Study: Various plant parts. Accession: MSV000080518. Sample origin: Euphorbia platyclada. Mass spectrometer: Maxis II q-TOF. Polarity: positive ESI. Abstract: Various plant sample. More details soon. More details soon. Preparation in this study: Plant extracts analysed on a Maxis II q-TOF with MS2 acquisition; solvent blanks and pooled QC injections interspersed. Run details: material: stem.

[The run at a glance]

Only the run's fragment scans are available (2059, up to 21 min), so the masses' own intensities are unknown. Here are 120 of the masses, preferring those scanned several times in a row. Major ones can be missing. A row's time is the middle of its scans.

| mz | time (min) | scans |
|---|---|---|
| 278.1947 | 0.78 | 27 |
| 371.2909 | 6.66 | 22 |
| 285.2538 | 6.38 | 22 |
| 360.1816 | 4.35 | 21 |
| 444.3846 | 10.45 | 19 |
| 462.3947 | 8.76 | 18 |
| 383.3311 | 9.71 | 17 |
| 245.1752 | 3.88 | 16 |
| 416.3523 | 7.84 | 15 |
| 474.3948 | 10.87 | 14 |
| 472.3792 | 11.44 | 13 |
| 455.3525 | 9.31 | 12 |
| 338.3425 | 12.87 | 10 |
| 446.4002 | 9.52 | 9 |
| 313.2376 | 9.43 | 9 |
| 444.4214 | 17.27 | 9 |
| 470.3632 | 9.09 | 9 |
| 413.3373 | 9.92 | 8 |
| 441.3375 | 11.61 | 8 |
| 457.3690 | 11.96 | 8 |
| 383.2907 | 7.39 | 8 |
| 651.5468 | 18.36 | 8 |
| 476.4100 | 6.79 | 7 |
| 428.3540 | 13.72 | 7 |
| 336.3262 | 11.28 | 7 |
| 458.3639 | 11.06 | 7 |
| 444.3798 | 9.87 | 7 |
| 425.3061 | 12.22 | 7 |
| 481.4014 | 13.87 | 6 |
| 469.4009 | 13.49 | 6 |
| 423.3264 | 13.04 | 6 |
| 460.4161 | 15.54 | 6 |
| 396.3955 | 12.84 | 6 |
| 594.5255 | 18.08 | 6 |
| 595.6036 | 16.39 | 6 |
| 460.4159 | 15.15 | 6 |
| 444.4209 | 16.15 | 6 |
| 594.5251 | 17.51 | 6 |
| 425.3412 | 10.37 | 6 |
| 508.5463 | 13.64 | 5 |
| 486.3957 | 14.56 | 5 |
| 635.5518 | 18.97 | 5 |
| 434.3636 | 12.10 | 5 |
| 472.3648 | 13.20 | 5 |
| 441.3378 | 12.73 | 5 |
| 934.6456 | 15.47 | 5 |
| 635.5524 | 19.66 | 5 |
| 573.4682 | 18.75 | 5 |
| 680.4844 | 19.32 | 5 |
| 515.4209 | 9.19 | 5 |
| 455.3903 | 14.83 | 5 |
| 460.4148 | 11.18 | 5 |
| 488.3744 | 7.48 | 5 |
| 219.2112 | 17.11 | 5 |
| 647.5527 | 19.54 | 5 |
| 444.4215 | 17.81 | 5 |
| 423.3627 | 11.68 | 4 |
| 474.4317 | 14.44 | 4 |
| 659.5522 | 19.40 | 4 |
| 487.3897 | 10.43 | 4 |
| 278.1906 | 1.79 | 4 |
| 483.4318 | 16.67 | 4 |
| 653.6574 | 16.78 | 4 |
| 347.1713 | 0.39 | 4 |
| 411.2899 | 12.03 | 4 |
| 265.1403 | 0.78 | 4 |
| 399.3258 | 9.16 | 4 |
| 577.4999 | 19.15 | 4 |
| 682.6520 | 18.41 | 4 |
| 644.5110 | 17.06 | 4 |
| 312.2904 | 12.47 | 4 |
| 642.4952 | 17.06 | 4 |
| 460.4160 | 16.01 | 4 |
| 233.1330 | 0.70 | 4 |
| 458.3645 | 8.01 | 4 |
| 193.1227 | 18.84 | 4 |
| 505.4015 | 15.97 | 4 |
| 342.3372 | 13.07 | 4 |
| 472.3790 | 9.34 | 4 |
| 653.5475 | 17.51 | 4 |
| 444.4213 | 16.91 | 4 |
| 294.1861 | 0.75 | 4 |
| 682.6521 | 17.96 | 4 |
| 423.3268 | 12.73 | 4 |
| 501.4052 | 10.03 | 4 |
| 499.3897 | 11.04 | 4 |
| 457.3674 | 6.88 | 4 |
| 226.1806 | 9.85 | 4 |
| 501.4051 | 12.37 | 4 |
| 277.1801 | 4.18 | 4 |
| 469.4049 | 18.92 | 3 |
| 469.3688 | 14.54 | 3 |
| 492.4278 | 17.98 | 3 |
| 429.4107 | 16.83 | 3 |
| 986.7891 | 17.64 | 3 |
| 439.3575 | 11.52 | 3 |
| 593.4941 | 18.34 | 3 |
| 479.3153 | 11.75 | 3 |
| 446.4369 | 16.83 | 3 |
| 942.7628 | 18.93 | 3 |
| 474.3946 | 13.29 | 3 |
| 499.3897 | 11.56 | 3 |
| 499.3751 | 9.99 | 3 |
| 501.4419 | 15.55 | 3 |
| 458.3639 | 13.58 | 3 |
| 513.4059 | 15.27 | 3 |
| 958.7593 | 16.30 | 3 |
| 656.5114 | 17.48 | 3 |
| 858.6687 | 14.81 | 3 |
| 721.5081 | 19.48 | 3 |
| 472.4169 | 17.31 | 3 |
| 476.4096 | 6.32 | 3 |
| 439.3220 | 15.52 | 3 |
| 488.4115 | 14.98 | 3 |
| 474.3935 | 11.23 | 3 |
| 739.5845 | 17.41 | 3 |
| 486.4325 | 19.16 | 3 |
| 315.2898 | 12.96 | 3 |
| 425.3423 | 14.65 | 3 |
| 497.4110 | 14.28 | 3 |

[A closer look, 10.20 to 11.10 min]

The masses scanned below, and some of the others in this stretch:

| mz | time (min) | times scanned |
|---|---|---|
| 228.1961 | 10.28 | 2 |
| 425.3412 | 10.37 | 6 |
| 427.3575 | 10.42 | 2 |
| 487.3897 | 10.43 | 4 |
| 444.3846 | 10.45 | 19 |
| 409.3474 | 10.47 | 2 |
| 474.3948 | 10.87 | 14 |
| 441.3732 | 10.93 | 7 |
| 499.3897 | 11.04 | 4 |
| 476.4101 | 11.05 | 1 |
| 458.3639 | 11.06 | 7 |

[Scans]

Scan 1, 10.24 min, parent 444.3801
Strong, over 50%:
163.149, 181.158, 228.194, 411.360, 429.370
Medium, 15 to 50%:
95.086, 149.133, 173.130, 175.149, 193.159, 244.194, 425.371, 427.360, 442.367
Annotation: Ion formula C29H50NO2+; adduct and structure open. This scan alone may not settle the call. Estimated probability 0.95.
Peaks:
427.360 = C29H47O2+
228.194 = C13H26NO2+
193.159 = C13H21O+
181.158 = C12H21O+
175.149 = C13H19+
95.086 = C7H11+

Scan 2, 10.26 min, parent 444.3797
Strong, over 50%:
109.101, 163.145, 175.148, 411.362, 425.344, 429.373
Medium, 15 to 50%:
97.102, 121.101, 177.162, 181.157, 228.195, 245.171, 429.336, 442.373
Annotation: Ion formula C29H50NO2+; adduct and structure open. This scan alone may not settle the call.

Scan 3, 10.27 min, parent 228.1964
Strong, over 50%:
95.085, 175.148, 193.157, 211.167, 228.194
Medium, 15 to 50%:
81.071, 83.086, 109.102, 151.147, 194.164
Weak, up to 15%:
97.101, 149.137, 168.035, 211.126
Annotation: Ion formula C13H26NO2+; adduct and structure open. Estimated probability 1.00. Class: Fatty Acyls.
Peaks:
228.194 = precursor
211.167 = C13H23O2+
193.157 = C13H21O+
175.148 = C13H19+
151.147 = C11H19+
109.102 = C8H13+
97.101 = C7H13+
95.085 = C7H11+
83.086 = C6H11+
81.071 = C6H9+

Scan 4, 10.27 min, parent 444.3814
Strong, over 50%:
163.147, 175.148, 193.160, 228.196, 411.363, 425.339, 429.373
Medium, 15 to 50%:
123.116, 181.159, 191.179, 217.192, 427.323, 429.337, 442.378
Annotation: Ion formula C29H50NO2+; adduct and structure open. This scan alone may not settle the call.

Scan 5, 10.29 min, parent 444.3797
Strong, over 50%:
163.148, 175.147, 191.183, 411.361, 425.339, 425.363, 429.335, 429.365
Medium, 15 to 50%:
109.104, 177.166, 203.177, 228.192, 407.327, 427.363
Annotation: Ion formula C29H50NO2+; adduct and structure open. This scan alone may not settle the call. Much of the strong signal is not assigned to this ion.

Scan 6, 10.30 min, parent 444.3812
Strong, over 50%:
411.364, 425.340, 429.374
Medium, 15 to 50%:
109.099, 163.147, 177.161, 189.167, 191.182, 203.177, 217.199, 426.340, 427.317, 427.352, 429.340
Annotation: Ion formula C29H50NO2+; adduct and structure open. This scan alone may not settle the call. Much of the strong signal is not assigned to this ion.

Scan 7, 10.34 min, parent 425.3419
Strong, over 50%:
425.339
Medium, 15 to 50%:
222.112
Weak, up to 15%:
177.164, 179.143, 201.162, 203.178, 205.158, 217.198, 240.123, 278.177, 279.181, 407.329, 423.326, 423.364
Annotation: Ion formula C29H45O2+; adduct and structure open. This scan alone may not settle the call.

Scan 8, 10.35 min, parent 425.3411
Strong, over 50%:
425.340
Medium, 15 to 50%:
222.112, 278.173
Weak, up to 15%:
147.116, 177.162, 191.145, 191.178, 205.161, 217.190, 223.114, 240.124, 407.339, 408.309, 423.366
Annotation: Ion formula C29H45O2+; adduct and structure open. This scan alone may not settle the call.

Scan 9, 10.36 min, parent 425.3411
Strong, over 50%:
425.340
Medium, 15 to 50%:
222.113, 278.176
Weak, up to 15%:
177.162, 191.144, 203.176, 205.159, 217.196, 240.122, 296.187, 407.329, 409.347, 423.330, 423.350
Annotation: Ion formula C29H45O2+; adduct and structure open. This scan alone may not settle the call.

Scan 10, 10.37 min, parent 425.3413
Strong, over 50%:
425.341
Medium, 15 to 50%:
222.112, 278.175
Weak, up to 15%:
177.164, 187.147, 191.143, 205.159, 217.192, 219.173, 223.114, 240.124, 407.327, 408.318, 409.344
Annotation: Ion formula C29H45O2+; adduct and structure open. This scan alone may not settle the call.

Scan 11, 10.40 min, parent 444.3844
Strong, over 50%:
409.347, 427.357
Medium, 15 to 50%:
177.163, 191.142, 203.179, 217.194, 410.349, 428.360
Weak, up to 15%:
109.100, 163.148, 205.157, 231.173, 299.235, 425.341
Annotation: C29H50NO2+; most likely C29H46O2 as [M+NH4]+. No structure assigned. Estimated probability 0.99.
Peaks:
427.357 = C29H47O2+
409.347 = C29H45O+
299.235 = C21H31O+
231.173 = C16H23O+
217.194 = C16H25+
205.157 = C14H21O+
191.142 = C13H19O+
109.100 = C8H13+

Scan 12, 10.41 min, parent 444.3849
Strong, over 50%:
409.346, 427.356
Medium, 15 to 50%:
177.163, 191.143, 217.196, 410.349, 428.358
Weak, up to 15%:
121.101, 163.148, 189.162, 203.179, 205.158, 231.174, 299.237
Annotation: C29H50NO2+; most likely C29H46O2 as [M+NH4]+. No structure assigned. Estimated probability 0.99.
Peaks:
427.356 = C29H47O2+
409.346 = C29H45O+
299.237 = C21H31O+
231.174 = C16H23O+
217.196 = C16H25+
205.158 = C14H21O+
191.143 = C13H19O+

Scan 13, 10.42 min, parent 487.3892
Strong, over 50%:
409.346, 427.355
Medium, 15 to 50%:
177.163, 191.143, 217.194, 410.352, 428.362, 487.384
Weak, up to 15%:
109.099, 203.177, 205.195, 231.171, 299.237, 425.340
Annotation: Tentative composition C30H51N2O3+. Estimated probability 0.71.
Peaks:
487.384 = precursor
427.355 = C29H47O2+
425.340 = C29H45O2+
299.237 = C21H31O+
231.171 = C11H23N2O3+
217.194 = C16H25+
205.195 = C15H25+
191.143 = C13H19O+
Ranked candidates for C30H50N2O3 [M+H]+:
CC1(C)CCC2(C(=O)NN)CCC3(C)C(=CCC4C5(C)CC(O)C(O)C(C)(C)C5CCC43C)C2C1 (0.35)
other (0.65)

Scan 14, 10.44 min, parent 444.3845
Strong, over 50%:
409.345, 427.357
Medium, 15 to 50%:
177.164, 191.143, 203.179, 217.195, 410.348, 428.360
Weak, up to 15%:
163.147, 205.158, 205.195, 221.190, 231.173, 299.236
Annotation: C29H50NO2+; most likely C29H46O2 as [M+NH4]+. No structure assigned. Estimated probability 0.99.
Peaks:
427.357 = C29H47O2+
409.345 = C29H45O+
299.236 = C21H31O+
231.173 = C16H23O+
221.190 = C15H25O+
217.195 = C16H25+
205.195 = C15H25+
205.158 = C14H21O+
191.143 = C13H19O+

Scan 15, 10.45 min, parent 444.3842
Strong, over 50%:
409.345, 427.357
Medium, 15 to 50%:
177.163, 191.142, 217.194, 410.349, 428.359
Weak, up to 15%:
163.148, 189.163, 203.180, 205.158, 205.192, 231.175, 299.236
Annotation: C29H50NO2+; most likely C29H46O2 as [M+NH4]+. No structure assigned. Estimated probability 0.99.
Peaks:
427.357 = C29H47O2+
409.345 = C29H45O+
299.236 = C21H31O+
231.175 = C16H23O+
217.194 = C16H25+
205.158 = C14H21O+
191.142 = C13H19O+

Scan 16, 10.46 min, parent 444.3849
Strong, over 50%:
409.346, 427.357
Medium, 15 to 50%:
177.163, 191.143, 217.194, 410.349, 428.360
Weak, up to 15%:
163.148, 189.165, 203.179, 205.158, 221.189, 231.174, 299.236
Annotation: C29H50NO2+; most likely C29H46O2 as [M+NH4]+. No structure assigned. Estimated probability 0.94.
Peaks:
427.357 = C29H47O2+
409.346 = C29H45O+
299.236 = C21H31O+
231.174 = C16H23O+
221.189 = C15H25O+
217.194 = C16H25+
205.158 = C14H21O+
191.143 = C13H19O+

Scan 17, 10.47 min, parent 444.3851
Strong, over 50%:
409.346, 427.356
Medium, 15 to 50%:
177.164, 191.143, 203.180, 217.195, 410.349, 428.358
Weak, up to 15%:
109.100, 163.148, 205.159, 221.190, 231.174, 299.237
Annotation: C29H50NO2+; most likely C29H46O2 as [M+NH4]+. No structure assigned. Estimated probability 0.99.
Peaks:
427.356 = C29H47O2+
409.346 = C29H45O+
299.237 = C21H31O+
231.174 = C16H23O+
221.190 = C15H25O+
217.195 = C16H25+
205.159 = C14H21O+
191.143 = C13H19O+
109.100 = C8H13+

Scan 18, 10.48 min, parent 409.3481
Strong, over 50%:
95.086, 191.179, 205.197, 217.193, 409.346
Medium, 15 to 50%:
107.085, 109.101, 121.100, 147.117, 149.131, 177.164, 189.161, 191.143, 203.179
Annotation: Comes out with scan 11, and together they fit one molecule, C29H46O2, as [M+NH4]+ there and [M+H-H2O]+ here. The ion is then C29H45O+.
Peaks:
409.346 = precursor
217.193 = C16H25+
205.197 = C15H25+
191.143 = C13H19O+
147.117 = C11H15+
109.101 = C8H13+
107.085 = C8H11+
95.086 = C7H11+

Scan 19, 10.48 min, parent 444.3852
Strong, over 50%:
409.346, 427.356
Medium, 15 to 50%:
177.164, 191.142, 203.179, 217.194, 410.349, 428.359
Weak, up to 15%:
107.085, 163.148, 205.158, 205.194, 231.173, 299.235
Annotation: C29H50NO2+; most likely C29H46O2 as [M+NH4]+. No structure assigned. Estimated probability 0.99.
Peaks:
427.356 = C29H47O2+
409.346 = C29H45O+
299.235 = C21H31O+
231.173 = C16H23O+
217.194 = C16H25+
205.194 = C15H25+
205.158 = C14H21O+
191.142 = C13H19O+
107.085 = C8H11+

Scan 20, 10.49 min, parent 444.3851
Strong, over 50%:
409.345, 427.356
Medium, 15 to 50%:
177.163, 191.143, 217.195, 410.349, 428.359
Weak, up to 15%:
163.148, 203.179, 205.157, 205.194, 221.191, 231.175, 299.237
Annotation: C29H50NO2+; most likely C29H46O2 as [M+NH4]+. No structure assigned. Estimated probability 0.99.
Peaks:
427.356 = C29H47O2+
409.345 = C29H45O+
299.237 = C21H31O+
231.175 = C16H23O+
221.191 = C15H25O+
217.195 = C16H25+
205.194 = C15H25+
205.157 = C14H21O+
191.143 = C13H19O+

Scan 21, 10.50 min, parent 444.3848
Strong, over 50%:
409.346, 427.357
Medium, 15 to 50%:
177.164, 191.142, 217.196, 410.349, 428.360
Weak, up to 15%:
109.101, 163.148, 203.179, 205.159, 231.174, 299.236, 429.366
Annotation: C29H50NO2+; most likely C29H46O2 as [M+NH4]+. No structure assigned. Estimated probability 0.99.
Peaks:
427.357 = C29H47O2+
409.346 = C29H45O+
299.236 = C21H31O+
231.174 = C16H23O+
217.196 = C16H25+
205.159 = C14H21O+
191.142 = C13H19O+
109.101 = C8H13+

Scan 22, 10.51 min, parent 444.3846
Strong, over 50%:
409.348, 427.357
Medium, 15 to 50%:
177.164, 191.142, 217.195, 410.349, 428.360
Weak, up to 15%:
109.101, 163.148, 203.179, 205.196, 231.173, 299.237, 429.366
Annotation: C29H50NO2+; most likely C29H46O2 as [M+NH4]+. No structure assigned. Estimated probability 0.99.
Peaks:
427.357 = C29H47O2+
409.348 = C29H45O+
299.237 = C21H31O+
231.173 = C16H23O+
217.195 = C16H25+
205.196 = C15H25+
191.142 = C13H19O+
109.101 = C8H13+

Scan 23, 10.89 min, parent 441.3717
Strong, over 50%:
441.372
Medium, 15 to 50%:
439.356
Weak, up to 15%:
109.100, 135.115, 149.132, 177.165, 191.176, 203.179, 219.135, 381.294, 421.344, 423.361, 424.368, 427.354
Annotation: Ion formula C30H49O2+; adduct and structure open. Estimated probability 0.99.
Peaks:
441.372 = precursor
427.354 = C29H47O2+
423.361 = C30H47O+
219.135 = C14H19O2+
109.100 = C8H13+

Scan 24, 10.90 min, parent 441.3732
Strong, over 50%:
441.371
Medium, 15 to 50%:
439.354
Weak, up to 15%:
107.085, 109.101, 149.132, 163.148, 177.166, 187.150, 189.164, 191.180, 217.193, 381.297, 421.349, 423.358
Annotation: C30H49O2+; most likely C30H48O2 as [M+H]+. No structure assigned. Estimated probability 0.72.
Peaks:
441.371 = precursor
423.358 = C30H47O+
217.193 = C16H25+
187.150 = C14H19+
109.101 = C8H13+
107.085 = C8H11+

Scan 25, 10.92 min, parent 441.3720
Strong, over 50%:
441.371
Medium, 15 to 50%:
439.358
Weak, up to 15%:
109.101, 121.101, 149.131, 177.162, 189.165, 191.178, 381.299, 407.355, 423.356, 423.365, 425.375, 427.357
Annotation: C30H49O2+; most likely C30H48O2 as [M+H]+. No structure assigned. Estimated probability 0.72. Class: Prenol lipids.
Peaks:
441.371 = precursor
427.357 = C29H47O2+
423.365 = C30H47O+
109.101 = C8H13+

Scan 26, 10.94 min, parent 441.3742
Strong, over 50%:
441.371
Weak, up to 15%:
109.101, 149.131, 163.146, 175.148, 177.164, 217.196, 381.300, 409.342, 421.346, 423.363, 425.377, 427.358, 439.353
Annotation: Ion formula C30H49O2+; adduct and structure open. Estimated probability 0.99.
Peaks:
441.371 = precursor
427.358 = C29H47O2+
423.363 = C30H47O+
409.342 = C29H45O+
217.196 = C16H25+
175.148 = C13H19+
109.101 = C8H13+

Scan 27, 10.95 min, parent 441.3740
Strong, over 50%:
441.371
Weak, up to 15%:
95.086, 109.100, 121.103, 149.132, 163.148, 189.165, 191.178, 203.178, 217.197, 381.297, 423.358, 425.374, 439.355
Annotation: Ion formula C30H49O2+; adduct and structure open. Estimated probability 0.99.
Peaks:
441.371 = precursor
423.358 = C30H47O+
217.197 = C16H25+
109.100 = C8H13+
95.086 = C7H11+

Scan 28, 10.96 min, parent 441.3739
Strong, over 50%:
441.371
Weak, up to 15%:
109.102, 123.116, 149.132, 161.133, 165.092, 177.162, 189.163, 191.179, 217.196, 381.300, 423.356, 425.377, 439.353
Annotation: Ion formula C30H49O2+; adduct and structure open. Estimated probability 0.99.
Peaks:
441.371 = precursor
217.196 = C16H25+
165.092 = C10H13O2+
161.133 = C12H17+
109.102 = C8H13+

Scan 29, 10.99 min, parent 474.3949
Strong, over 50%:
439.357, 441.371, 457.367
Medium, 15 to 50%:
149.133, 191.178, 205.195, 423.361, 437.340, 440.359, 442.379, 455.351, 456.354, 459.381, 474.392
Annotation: C30H52NO3+; most likely C30H48O3 as [M+NH4]+. No structure assigned. Estimated probability 0.95.
Peaks:
474.392 = precursor
457.367 = C30H49O3+
439.357 = C30H47O2+
205.195 = C15H25+

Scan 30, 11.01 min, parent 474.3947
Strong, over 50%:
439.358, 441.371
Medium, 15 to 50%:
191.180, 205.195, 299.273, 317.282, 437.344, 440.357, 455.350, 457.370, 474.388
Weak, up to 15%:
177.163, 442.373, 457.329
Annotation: Ion formula C30H52NO3+; adduct and structure open.

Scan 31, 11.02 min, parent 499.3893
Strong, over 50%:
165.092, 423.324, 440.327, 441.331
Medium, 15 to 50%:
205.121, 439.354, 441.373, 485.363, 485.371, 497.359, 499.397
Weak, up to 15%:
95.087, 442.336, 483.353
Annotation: Ion formula C31H51N2O3+; adduct and structure open. Another ion of the same compound would help confirm this. Estimated probability 0.94.
Peaks:
485.371 = C30H49N2O3+
483.353 = C30H47N2O3+
441.373 = C30H49O2+
441.331 = C29H45O3+
439.354 = C30H47O2+
423.324 = C29H43O2+
205.121 = C13H17O2+
165.092 = C10H13O2+
95.087 = C7H11+

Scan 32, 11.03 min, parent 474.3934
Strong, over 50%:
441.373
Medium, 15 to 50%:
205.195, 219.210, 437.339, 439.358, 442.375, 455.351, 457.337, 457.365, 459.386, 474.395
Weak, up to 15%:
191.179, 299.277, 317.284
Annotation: Ion formula C30H52NO3+; adduct and structure open.

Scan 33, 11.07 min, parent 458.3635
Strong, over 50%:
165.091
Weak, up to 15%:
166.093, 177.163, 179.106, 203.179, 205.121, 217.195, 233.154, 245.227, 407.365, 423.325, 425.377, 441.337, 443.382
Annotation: C29H48NO3+; most likely C29H44O3 as [M+NH4]+. No structure assigned. Estimated probability 0.93. Class: Prenol lipids.
Peaks:
441.337 = C29H45O3+
423.325 = C29H43O2+
233.154 = C15H21O2+
205.121 = C13H17O2+
179.106 = C11H15O2+
165.091 = C10H13O2+

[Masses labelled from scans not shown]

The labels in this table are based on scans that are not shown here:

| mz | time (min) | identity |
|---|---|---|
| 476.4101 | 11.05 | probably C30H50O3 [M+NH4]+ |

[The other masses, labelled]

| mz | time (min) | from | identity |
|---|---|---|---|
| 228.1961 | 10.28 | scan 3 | C13H26NO2+ |
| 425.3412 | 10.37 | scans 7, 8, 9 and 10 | probably C29H45O2+ |
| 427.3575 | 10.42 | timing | probably [M+H]+ of the molecule that gives 444.3846 (C29H46O2) |
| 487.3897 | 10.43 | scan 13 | tentatively C30H51N2O3+ |
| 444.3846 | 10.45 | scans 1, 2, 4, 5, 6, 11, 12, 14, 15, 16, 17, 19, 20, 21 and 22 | probably C29H46O2 [M+NH4]+ |
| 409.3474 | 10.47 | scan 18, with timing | probably [M+H-H2O]+ of the molecule that gives 444.3846 (C29H46O2) |
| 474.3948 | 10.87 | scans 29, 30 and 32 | probably C30H48O3 [M+NH4]+ |
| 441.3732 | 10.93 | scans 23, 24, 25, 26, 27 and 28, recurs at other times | probably C30H48O2 [M+H]+ (perhaps background, or a peak's tail) |
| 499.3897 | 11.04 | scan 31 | probably C31H51N2O3+ |
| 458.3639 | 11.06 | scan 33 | probably C29H44O3 [M+NH4]+ |

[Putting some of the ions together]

- At 10.45 min, 3 masses probably come from one molecule, C29H46O2: 444.3846 [M+NH4]+, 427.3575 [M+H]+ and 409.3474 [M+H-H2O]+.